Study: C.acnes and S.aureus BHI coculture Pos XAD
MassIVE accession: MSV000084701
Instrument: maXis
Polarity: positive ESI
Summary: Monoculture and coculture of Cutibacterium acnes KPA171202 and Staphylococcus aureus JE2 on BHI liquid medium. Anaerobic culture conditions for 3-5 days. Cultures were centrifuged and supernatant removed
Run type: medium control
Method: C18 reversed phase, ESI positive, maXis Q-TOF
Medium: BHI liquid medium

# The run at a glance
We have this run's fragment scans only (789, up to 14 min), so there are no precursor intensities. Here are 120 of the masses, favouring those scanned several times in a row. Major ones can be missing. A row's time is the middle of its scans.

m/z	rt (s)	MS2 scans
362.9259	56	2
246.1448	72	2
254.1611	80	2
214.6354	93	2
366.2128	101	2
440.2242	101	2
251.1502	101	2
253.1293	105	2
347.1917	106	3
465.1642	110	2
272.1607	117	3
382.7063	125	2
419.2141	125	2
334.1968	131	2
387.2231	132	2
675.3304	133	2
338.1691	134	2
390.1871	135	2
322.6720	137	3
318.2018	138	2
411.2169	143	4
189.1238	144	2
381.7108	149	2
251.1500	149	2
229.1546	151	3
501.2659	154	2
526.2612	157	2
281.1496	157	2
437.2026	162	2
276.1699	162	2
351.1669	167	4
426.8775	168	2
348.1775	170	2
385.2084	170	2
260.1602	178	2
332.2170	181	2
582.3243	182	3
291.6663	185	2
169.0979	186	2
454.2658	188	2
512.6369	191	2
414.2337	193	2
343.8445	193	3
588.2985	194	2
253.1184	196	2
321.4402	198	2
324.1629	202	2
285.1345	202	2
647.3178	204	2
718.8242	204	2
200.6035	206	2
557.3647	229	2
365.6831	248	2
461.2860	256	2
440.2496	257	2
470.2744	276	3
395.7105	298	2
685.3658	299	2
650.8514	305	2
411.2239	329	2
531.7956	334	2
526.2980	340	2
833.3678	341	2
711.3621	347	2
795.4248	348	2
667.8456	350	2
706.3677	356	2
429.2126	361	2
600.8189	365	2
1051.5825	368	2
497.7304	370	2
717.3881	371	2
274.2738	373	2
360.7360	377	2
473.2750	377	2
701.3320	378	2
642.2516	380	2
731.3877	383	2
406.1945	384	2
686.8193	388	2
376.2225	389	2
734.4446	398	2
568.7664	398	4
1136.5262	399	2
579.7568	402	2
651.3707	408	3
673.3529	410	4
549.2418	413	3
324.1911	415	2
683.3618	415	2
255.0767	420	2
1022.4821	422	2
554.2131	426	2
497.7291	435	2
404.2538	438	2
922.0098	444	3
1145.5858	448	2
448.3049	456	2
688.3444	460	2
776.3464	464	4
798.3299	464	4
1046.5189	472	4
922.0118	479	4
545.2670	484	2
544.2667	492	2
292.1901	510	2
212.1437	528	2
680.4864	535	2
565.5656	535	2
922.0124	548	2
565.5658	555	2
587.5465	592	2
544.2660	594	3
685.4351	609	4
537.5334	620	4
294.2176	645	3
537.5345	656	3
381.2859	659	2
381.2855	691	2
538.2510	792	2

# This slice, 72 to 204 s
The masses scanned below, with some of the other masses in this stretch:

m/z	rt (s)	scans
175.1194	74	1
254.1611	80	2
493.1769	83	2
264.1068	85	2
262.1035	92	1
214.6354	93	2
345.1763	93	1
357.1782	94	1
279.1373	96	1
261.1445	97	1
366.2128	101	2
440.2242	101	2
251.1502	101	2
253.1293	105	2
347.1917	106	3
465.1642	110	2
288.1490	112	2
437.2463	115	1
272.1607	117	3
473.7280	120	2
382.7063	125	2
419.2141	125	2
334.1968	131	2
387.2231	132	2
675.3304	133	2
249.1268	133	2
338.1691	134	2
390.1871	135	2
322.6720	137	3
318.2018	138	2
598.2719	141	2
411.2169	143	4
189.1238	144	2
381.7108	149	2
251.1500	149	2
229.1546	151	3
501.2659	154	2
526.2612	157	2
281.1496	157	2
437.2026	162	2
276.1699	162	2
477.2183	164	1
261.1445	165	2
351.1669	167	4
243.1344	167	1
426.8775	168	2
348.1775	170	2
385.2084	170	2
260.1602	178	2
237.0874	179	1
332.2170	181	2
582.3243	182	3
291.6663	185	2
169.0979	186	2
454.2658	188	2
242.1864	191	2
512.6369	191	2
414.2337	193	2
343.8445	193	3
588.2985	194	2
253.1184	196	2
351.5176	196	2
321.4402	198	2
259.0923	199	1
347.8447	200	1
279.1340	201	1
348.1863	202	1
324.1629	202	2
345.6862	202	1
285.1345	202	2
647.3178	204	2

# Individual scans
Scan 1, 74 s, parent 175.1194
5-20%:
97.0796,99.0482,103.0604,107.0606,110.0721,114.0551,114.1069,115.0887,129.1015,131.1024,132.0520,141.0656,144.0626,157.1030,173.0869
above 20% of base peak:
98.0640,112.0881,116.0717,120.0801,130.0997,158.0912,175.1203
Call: Best ion formula, uncertain: C6H15N4O2+. May be an in-source fragment.

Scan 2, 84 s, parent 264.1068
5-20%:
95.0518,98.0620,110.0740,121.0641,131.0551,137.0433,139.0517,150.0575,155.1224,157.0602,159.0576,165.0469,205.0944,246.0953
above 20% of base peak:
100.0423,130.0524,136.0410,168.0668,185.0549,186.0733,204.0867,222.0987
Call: The ion is C10H18NO7+. A better scan would help confirm this.

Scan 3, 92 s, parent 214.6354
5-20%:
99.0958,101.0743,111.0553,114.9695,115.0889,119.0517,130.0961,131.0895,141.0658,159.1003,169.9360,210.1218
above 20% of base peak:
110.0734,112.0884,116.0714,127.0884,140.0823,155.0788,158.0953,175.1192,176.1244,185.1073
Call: Unassigned.

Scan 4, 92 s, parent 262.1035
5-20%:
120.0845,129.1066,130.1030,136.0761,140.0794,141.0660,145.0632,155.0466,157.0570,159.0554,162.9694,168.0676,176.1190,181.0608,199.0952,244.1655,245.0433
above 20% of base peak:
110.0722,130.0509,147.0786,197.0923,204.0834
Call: Best ion formula, uncertain: C9H16N3O6+. A better scan would help confirm this.

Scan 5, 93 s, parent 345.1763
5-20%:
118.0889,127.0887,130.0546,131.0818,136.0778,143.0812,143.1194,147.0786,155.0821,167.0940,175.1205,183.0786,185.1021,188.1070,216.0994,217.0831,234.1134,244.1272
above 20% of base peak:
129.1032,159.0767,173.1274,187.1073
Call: Best ion formula, uncertain: C14H25N4O6+.

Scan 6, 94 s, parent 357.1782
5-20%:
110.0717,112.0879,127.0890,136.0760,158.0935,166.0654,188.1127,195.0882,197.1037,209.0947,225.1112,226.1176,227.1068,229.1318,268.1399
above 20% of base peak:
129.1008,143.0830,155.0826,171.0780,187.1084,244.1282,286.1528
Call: By mass alone: 110.0717 C5H8N3+. Often a marker: 110.0717 (histidine immonium); isomers are possible.

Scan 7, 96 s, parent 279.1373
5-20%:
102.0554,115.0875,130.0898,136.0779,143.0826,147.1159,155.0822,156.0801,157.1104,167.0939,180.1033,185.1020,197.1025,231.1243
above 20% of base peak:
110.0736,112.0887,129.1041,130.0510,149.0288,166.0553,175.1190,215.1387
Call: Best ion formula, uncertain: C11H23N2O4S+.
Assigned peaks:
  102.0554 = C4H8NO2+
  115.0875 = C5H11N2O+
  130.0510 = C5H8NO3+
  143.0826 = C6H11N2O2+
  155.0822 = C7H11N2O2+
  167.0939 = C9H13NO2+•
  180.1033 = C10H14NO2+
  215.1387 = C10H19N2O3+ (CH4OS lost)
Structure candidates for C11H22N2O4S [M+H]+, most likely first:
  21% Ile-Met(O), CCC(C)C(N)C(=O)NC(CC[S+](C)[O-])C(=O)O
  6% CC(C)CC(N)C(=O)NC(CCS(C)=O)C(=O)O
  73% not listed

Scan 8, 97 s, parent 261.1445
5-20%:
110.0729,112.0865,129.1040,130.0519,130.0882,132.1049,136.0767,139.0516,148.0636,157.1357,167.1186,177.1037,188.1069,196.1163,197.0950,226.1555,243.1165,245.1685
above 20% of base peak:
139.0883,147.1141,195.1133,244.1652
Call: Neutral losses: C5H8O4 to 129.1040. By mass alone: 167.1186 C9H15N2O+, 112.0865 C5H10N3+.

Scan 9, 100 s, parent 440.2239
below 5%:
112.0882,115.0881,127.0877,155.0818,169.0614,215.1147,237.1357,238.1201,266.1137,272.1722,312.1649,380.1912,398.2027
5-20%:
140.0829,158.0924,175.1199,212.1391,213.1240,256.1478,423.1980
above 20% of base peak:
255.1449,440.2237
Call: By mass alone: 169.0614 C7H9N2O3+, 158.0924 C6H12N3O2+, 127.0877 C6H11N2O+. Formula candidates: C18H30N7O6+, score 0.12.

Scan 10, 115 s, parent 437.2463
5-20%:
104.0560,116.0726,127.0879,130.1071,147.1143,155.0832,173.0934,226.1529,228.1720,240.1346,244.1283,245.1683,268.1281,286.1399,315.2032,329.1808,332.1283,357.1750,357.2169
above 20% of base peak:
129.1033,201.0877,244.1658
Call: By mass alone: 129.1033 C6H13N2O+.

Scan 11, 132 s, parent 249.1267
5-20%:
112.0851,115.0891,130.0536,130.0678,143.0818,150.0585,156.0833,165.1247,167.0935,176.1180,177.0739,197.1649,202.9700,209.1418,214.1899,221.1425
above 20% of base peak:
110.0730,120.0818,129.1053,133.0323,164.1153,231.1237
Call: By mass alone: 143.0818 C6H11N2O2+.

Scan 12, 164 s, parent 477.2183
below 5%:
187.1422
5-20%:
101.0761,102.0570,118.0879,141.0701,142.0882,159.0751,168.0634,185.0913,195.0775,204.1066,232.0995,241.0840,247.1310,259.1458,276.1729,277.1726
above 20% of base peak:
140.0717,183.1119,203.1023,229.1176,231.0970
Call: By mass alone: 141.0701 C11H9+, 140.0717 C7H10NO2+.

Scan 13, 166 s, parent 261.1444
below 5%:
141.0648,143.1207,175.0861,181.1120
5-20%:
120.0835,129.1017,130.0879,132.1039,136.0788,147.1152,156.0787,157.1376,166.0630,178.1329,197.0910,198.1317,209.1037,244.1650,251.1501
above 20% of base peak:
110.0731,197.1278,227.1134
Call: Best ion formula, uncertain: C11H21N2O5+. A better scan would help confirm this.

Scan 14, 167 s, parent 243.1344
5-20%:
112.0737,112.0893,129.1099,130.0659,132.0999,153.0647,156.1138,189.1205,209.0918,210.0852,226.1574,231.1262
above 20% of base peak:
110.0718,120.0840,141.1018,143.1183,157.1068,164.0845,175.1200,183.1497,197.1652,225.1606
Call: Not annotated.

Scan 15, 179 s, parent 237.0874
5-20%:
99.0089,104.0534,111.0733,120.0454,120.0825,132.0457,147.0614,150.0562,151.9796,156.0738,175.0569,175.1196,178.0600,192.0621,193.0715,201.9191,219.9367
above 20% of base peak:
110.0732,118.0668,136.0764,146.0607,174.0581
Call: [M+H]+ of C11H12N2O4; best candidate, uncertain: Formylkynurenine, NC(CC(=O)c1ccccc1NC=O)C(=O)O. A better scan would help confirm this.
Assigned peaks:
  99.0089 = C4H3O3+
  120.0454 = C7H6NO+
  132.0457 = C8H6NO+
  136.0764 = C8H10NO+
  146.0607 = C9H8NO+ (C2H5NO3 lost)
  150.0562 = C8H8NO2+ (C3H5NO2 lost)
Structure candidates for C11H12N2O4 [M+H]+, most likely first:
  56% Formylkynurenine, NC(CC(=O)c1ccccc1NC=O)C(=O)O
  4% 4-(2-aminophenyl)-2-formamido-4-oxobutanoic acid, Nc1ccccc1C(=O)CC(NC=O)C(=O)O
  40% not listed

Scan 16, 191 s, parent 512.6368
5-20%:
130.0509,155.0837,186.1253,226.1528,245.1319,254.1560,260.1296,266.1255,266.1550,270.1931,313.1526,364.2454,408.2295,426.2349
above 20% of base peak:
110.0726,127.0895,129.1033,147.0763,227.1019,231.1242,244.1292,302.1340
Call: By mass alone: 147.0763 C5H11N2O3+, 130.0509 C5H8NO3+, 129.1033 C6H13N2O+.

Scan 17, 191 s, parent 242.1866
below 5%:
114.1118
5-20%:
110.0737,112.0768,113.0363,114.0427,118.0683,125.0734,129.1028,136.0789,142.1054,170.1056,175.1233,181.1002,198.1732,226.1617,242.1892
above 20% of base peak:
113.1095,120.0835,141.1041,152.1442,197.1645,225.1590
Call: By mass alone: 152.1442 C10H18N+, 129.1028 C6H13N2O+, 112.0768 C6H10NO+.

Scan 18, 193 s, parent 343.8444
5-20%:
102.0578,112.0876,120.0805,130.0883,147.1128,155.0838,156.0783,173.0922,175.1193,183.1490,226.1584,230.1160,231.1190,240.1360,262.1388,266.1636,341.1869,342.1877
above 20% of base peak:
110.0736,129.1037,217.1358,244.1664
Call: By mass alone: 120.0805 C8H10N+.

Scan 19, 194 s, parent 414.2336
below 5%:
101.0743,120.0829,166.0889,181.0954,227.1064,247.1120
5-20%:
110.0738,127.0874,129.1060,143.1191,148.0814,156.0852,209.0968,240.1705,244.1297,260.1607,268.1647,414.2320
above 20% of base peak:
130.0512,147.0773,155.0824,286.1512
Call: Tentatively CC(C)CC(NC(=O)CNC(=O)C1CCCN1)C(=O)NC(CCC(N)=O)C(=O)O or a related isomer (C18H31N5O6, [M+H]+). Class: Polypeptides.
Assigned peaks:
  127.0874 = C6H11N2O+
  130.0512 = C5H8NO3+
  143.1191 = C7H15N2O+
  147.0773 = C5H11N2O3+
  155.0824 = C7H11N2O2+
  209.0968 = C15H13O+
  240.1705 = C12H22N3O2+
  244.1297 = C10H18N3O4+
  260.1607 = C11H22N3O4+
  286.1512 = C11H20N5O4+
  414.2320 = C18H32N5O6+ (precursor)
Structure candidates for C18H31N5O6 [M+H]+, most likely first:
  19% CC(C)CC(NC(=O)CNC(=O)C1CCCN1)C(=O)NC(CCC(N)=O)C(=O)O
  5% CCC(C)C(NC(=O)CNC(=O)C1CCCN1)C(=O)NC(CCC(N)=O)C(=O)O (in silico)
  76% not listed

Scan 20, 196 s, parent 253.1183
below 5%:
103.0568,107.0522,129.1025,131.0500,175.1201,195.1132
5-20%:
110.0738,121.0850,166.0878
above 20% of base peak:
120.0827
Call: The ion is C12H17N2O4+. Some main peaks are unassigned, so the spectrum may be mixed.

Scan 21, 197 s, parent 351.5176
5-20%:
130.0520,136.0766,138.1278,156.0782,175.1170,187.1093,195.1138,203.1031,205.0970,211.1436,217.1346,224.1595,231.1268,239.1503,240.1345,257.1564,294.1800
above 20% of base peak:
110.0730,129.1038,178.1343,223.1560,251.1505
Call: By mass alone: 138.1278 C9H16N+, 136.0766 C8H10NO+.

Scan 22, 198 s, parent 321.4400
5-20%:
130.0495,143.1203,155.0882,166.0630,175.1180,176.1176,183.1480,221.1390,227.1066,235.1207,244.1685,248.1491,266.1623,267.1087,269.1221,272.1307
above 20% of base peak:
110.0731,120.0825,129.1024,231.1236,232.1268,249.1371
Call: Unknown.

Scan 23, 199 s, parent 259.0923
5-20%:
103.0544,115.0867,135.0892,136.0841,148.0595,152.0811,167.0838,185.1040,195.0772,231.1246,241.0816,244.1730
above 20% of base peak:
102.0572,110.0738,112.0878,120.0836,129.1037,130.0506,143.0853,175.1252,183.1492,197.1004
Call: The ion is C10H15N2O6+.

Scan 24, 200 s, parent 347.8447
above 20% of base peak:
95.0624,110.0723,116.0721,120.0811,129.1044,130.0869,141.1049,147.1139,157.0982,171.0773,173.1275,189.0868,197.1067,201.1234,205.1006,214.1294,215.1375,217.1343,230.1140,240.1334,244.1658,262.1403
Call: By mass alone: 130.0869 C6H12NO2+, 120.0811 C8H10N+. Often a marker: 120.0811 (phenylalanine immonium); isomers are possible.

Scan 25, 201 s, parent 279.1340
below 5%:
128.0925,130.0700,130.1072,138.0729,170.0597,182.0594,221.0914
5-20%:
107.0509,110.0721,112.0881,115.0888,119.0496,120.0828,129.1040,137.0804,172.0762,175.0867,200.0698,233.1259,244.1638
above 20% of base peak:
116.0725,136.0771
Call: Ion C14H19N2O4+, likely [M+H]+ of C14H18N2O4; structure open. Class: Carboxylic acids and derivatives.
Assigned peaks:
  119.0496 = C8H7O+
  136.0771 = C8H10NO+
  172.0762 = C11H10NO+
  175.0867 = C10H11N2O+
Structure candidates for C14H18N2O4 [M+H]+, most likely first:
  10% tyrosyl-proline, NC(Cc1ccc(O)cc1)C(=O)N1CCCC1C(=O)O
  4% C=CCC(NC(=O)C(N)Cc1ccc(O)cc1)C(=O)O
  86% not listed

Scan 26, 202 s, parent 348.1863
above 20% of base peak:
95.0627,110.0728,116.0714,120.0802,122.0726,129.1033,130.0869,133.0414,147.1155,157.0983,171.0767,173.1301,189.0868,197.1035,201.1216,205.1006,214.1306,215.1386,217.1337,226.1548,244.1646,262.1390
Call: By mass alone: 171.0767 C7H11N2O3+, 130.0869 C6H12NO2+, 129.1033 C6H13N2O+, 116.0714 C5H10NO2+.

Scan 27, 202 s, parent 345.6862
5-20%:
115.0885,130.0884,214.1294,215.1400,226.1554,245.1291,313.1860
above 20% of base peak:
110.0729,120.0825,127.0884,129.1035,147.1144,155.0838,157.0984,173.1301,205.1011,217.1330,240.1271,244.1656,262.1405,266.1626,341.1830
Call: By mass alone: 129.1035 C6H13N2O+.

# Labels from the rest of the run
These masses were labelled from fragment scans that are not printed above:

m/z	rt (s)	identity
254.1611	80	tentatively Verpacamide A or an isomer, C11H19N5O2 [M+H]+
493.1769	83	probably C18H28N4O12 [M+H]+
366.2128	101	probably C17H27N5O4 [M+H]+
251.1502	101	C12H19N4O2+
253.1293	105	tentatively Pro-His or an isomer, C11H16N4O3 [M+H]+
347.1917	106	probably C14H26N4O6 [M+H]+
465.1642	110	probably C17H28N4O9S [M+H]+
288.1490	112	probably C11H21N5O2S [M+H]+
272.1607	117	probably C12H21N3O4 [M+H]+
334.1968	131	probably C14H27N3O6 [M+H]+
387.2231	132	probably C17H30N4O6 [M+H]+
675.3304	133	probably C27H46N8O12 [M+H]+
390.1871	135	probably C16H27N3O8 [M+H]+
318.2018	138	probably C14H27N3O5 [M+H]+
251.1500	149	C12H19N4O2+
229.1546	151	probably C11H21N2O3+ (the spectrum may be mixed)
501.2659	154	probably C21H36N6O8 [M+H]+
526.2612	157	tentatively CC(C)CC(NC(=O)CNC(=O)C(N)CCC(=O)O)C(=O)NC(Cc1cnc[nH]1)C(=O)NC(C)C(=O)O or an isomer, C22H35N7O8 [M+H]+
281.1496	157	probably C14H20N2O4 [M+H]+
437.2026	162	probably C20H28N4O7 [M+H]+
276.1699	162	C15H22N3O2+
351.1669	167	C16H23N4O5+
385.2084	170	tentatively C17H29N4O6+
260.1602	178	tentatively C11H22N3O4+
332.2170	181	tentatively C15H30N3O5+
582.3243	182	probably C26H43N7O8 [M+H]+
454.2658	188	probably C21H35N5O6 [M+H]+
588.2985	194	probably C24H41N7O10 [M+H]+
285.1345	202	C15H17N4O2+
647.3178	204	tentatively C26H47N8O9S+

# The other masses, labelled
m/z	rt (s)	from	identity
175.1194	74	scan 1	tentatively C6H15N4O2+
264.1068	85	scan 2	probably C10H18NO7+
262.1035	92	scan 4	tentatively C9H16N3O6+
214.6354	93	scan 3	no label
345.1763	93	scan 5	tentatively C14H25N4O6+
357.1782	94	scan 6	no label
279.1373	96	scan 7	tentatively C11H23N2O4S+
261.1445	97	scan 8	no label
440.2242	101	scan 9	no label
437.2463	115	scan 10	no label
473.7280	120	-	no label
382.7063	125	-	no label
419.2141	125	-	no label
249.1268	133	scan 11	no label
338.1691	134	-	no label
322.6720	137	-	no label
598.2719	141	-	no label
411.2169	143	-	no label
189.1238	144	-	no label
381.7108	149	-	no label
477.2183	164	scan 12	no label
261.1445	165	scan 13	tentatively C11H21N2O5+
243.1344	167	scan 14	no label
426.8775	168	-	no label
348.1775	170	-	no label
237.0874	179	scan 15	tentatively Formylkynurenine, C11H12N2O4 [M+H]+
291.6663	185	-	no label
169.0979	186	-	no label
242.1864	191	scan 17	no label
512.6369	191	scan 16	no label
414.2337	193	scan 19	tentatively CC(C)CC(NC(=O)CNC(=O)C1CCCN1)C(=O)NC(CCC(N)=O)C(=O)O or an isomer, C18H31N5O6 [M+H]+
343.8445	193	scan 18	no label
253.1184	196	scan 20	probably C12H17N2O4+ (the spectrum may be mixed)
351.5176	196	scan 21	no label
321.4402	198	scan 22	no label
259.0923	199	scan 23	probably C10H15N2O6+
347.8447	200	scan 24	no label
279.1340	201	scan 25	probably C14H18N2O4 [M+H]+
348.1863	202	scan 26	no label
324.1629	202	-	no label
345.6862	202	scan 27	no label